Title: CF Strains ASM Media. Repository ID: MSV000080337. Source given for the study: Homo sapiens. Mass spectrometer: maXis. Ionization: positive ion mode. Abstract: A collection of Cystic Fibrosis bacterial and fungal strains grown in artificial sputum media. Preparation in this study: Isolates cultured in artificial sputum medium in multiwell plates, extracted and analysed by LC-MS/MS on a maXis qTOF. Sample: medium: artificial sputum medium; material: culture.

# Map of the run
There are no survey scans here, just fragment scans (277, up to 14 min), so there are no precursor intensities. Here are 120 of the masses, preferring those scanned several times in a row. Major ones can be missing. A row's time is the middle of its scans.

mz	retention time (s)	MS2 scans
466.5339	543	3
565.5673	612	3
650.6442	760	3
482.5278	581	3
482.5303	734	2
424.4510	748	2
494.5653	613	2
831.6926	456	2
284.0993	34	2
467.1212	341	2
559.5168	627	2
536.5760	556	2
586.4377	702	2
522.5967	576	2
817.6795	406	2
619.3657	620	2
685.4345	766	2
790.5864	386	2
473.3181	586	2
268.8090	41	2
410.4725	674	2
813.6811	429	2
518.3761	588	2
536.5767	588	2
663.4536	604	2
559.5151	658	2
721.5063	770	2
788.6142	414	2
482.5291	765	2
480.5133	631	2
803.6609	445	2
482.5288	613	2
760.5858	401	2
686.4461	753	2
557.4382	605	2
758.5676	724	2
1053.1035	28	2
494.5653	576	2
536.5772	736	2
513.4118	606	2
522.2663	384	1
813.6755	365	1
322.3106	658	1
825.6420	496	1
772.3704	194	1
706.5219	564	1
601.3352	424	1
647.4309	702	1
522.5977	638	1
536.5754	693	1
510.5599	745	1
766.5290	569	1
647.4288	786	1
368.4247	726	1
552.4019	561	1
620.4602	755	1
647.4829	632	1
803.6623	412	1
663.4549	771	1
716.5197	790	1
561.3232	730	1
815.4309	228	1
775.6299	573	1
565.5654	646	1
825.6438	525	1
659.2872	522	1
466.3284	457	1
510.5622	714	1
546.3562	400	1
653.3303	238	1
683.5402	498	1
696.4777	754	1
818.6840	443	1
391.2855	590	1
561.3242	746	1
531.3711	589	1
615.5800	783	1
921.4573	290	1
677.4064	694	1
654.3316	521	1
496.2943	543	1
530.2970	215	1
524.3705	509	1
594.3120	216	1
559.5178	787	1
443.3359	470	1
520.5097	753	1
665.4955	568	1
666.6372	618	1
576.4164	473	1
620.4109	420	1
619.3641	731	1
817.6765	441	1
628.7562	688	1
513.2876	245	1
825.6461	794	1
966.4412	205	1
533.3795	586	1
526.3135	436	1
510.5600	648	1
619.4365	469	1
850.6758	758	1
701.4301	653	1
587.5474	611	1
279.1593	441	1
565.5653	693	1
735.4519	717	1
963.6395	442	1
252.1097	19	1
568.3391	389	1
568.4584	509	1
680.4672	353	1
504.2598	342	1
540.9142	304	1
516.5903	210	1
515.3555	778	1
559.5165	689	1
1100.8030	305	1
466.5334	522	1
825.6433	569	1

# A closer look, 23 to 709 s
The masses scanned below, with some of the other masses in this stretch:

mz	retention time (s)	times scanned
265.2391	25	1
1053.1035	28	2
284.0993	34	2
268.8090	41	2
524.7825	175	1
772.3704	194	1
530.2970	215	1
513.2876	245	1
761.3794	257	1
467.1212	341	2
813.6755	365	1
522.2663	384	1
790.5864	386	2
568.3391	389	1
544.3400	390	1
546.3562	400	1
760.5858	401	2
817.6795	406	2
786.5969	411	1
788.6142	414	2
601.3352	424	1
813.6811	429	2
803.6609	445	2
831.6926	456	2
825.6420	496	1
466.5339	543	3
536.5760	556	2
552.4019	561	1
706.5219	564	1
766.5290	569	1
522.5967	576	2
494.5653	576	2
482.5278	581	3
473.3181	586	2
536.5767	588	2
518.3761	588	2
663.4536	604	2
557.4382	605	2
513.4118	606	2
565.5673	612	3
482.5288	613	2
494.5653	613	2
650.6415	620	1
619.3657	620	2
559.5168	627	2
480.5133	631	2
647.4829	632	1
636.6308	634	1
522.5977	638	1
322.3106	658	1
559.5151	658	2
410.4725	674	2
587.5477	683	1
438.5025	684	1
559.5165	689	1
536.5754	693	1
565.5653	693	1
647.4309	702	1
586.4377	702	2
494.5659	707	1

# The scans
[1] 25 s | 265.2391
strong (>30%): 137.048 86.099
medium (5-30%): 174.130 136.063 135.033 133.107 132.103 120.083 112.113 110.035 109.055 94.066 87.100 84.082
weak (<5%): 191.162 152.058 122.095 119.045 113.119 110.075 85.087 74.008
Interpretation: By mass alone: 112.113 C7H14N+, 94.066 C6H8N+, 84.082 C5H10N+.

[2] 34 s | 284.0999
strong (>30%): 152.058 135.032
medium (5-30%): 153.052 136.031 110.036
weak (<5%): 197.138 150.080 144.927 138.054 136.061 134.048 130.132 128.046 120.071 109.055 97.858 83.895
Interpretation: Likely formula C10H13N5O5 ([M+H]+, ion C10H14N5O5+). Likely class: Purine nucleosides.
Ranked candidates for C10H13N5O5 [M+H]+:
Guanosine, Nc1nc2c(ncn2C2OC(CO)C(O)C2O)c(=O)[nH]1 (41%)
other (59%)
Peak assignments:
128.046 = C4H6N3O2+
153.052 = C3H9N2O5+

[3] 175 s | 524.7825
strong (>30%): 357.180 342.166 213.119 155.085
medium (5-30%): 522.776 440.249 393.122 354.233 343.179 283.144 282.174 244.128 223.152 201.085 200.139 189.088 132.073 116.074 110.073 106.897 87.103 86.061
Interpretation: By mass alone: 155.085 C12H11+, 86.061 C4H8NO+.

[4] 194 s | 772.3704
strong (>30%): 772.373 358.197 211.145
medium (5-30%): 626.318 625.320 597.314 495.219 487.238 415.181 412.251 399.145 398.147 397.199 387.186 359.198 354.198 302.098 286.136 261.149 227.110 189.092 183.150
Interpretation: Likely formula C33H53N7O14 ([M+H]+, ion C33H54N7O14+). This scan alone may not settle the call.
Peak assignments:
183.150 = C10H19N2O+
189.092 = C12H13O2+
211.145 = C11H19N2O2+
261.149 = C16H21O3+
772.373 = precursor

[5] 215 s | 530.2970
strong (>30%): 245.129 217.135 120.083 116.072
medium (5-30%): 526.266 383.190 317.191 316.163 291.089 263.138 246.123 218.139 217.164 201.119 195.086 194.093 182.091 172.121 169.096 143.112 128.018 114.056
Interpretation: By mass alone: 114.056 C5H8NO2+.

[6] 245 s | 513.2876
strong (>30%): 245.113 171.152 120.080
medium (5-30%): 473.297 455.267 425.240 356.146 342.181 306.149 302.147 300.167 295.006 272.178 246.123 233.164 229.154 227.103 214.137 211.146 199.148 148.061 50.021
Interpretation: No confident match or formula.

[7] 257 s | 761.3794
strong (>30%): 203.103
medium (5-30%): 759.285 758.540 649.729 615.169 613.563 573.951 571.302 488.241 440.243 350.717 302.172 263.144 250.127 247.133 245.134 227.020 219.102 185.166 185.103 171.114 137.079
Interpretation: Not annotated.

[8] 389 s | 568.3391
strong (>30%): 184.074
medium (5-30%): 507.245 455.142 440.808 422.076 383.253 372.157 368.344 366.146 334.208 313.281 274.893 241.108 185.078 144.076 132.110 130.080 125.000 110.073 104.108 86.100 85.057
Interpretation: Tentatively the lipid LPC 22:6 (C30H50NO7P, [M+H]+).
Peak assignments:
104.108 = C5H14NO+
125.000 = C2H6O4P+
366.146 = C18H25NO5P+
372.157 = C17H27NO6P+
383.253 = C18H40O6P+

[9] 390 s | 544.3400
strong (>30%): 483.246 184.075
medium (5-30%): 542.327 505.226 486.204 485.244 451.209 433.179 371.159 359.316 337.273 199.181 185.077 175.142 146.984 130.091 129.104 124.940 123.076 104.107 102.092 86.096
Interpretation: Likely formula C28H50NO7P ([M+H]+, ion C28H51NO7P+).

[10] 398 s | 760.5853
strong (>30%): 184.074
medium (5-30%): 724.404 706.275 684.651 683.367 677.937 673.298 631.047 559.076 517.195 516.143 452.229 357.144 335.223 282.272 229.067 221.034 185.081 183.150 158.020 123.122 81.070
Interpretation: phosphatidylcholine; PC 34:1; C42H82NO8P; [M+H]+. Sum composition; the individual chains are not resolved.
Peak assignments:
81.070 = C6H9+
158.020 = C2H9NO5P+
185.081 = C9H13O4+
335.223 = C20H31O4+
357.144 = C17H26O6P+

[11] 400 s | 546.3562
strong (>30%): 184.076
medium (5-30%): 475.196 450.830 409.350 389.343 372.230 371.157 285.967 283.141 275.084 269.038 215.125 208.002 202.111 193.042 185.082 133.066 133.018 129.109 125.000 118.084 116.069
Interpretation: Composition C28H53NO7P+; not identified further. Likely class: Glycerophospholipids.
Peak assignments:
125.000 = C2H6O4P+
133.066 = C9H9O+
184.076 = C12H10NO+
372.230 = C19H35NO4P+
389.343 = C26H45O2+

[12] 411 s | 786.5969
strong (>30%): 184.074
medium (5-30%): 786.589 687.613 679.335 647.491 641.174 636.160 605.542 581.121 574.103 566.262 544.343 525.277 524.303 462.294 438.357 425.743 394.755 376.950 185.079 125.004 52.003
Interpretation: phosphatidylcholine; PC 36:2; C44H84NO8P; [M+H]+. Only the total of carbons and double bonds is known.
Peak assignments:
438.357 = C26H48NO4+
544.343 = C28H51NO7P+

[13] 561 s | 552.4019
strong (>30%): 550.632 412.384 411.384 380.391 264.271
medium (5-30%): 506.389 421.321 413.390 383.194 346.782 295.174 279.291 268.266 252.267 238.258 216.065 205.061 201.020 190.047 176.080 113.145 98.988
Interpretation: [M+H]+ of LPE 23:0, C28H58NO7P (rule-based lipid annotation). The spectrum gives chain length, not branching or attachment site.
Peak assignments:
190.047 = C3H13NO6P+
205.061 = C8H14O4P+
252.267 = C17H34N+
380.391 = C25H50NO+
411.384 = C26H51O3+

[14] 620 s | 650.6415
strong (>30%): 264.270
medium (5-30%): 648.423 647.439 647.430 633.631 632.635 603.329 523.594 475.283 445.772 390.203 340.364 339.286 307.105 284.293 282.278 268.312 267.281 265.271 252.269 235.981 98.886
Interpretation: ceramide; Cer 18:1;O2/24:0; C42H83NO3; [M+H]+. Double-bond positions are not determined.
Peak assignments:
252.269 = C17H34N+
264.270 = C18H34N+
282.278 = C18H36NO+
284.293 = C18H38NO+
632.635 = C42H82NO2+

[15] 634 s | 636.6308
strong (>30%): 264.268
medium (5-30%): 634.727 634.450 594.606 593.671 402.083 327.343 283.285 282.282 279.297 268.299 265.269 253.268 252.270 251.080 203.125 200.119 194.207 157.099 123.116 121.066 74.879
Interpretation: Level 3: Cer 18:1;O2/23:0 | C41H81NO3 | [M+H]+.
Peak assignments:
123.116 = C9H15+
252.270 = C17H34N+
264.268 = C18H34N+
268.299 = C18H38N+
282.282 = C18H36NO+

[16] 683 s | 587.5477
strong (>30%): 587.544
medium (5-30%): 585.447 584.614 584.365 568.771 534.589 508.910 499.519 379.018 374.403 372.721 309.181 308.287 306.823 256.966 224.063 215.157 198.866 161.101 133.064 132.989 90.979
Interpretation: Ion formula probably C36H72N2NaO2+. Another ion of the same compound would help confirm this.

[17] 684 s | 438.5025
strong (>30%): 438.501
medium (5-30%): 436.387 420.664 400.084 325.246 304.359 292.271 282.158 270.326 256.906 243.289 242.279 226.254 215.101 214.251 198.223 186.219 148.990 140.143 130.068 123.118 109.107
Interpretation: Ion formula probably C30H64N+.

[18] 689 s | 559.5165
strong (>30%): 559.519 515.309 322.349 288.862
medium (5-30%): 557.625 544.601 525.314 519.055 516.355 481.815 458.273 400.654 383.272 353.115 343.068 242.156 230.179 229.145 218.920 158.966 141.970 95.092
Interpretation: Ion formula probably C34H68N2NaO2+. Another ion of the same compound would help confirm this. Much of the strong signal is not assigned to this ion.

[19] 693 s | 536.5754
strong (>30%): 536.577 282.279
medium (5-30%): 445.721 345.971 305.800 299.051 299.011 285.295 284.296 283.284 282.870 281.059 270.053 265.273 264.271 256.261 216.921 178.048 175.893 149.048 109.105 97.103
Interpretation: Unknown.

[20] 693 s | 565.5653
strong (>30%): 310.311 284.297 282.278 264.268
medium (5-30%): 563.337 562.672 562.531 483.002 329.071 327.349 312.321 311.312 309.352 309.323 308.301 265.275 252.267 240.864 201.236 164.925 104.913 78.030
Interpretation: Ion formula probably C36H73N2O2+. This scan alone may not settle the call.

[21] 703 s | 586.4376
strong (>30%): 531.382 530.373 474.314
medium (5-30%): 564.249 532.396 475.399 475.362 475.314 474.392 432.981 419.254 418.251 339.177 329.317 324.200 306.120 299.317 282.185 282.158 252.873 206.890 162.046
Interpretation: Likely formula C36H60NO3P ([M+H]+, ion C36H61NO3P+). Likely class: Benzene and substituted derivatives. This scan alone may not settle the call.
Ranked candidates for C36H60NO3P [M+H]+:
CCCCN(CCCC)P(=O)(Oc1ccc(C(C)(C)C)cc1C(C)(C)C)Oc1ccc(C(C)(C)C)cc1C(C)(C)C (in silico) (9%)
CC(C)(C)c1cc(C(C)(C)C)c(OP(N)(=O)Oc2c(C(C)(C)C)cc(C(C)(C)C)cc2C(C)(C)C)c(C(C)(C)C)c1 (in silico) (3%)
other (88%)
Peak assignments:
418.251 = C24H37NO3P+
474.314 = C28H45NO3P+
530.373 = C32H53NO3P+
532.396 = C32H55NO3P+

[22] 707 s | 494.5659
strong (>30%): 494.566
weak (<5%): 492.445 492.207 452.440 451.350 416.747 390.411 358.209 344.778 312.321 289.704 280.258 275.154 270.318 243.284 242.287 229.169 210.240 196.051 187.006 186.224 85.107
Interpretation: Ion formula probably C34H72N+.

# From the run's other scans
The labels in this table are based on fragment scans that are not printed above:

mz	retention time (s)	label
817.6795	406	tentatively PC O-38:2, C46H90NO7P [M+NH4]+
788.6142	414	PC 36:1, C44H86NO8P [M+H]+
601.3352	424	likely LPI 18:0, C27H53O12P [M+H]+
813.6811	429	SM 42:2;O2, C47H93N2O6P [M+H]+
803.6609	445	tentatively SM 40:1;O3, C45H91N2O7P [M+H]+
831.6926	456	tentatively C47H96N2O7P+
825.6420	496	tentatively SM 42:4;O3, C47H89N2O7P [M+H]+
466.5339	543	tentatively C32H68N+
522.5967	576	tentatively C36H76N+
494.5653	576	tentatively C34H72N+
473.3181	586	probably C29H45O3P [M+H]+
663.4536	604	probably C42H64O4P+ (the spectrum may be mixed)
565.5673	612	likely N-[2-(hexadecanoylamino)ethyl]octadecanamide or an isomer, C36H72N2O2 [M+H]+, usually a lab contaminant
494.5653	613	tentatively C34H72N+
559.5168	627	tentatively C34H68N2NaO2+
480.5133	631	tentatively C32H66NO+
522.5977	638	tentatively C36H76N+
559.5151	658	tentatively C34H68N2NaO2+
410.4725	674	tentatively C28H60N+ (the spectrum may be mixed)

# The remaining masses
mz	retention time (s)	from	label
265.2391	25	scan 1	not assigned
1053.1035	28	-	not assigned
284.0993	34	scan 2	probably C10H13N5O5 [M+H]+
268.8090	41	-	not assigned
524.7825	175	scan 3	not assigned
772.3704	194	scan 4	probably C33H53N7O14 [M+H]+
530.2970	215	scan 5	not assigned
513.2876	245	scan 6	not assigned
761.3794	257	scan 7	not assigned
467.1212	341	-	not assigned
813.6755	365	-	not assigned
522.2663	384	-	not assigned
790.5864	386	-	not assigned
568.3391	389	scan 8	tentatively LPC 22:6, C30H50NO7P [M+H]+
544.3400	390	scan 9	probably C28H50NO7P [M+H]+
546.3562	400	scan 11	C28H53NO7P+
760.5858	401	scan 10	PC 34:1, C42H82NO8P [M+H]+
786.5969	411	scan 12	PC 36:2, C44H84NO8P [M+H]+
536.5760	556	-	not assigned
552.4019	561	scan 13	LPE 23:0, C28H58NO7P [M+H]+
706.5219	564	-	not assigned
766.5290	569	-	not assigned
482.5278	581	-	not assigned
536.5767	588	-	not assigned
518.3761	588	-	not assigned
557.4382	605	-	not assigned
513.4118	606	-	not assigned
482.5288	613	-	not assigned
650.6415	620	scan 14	Cer 18:1;O2/24:0, C42H83NO3 [M+H]+
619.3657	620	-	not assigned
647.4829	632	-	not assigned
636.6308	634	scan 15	Cer 18:1;O2/23:0, C41H81NO3 [M+H]+
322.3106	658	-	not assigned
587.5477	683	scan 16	tentatively C36H72N2NaO2+
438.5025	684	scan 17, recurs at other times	tentatively C30H64N+ (perhaps background, or a peak's tail)
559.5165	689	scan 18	tentatively C34H68N2NaO2+ (the spectrum may be mixed)
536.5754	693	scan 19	not assigned
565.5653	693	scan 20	tentatively C36H73N2O2+
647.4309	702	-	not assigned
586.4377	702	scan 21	probably C36H60NO3P [M+H]+
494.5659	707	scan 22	tentatively C34H72N+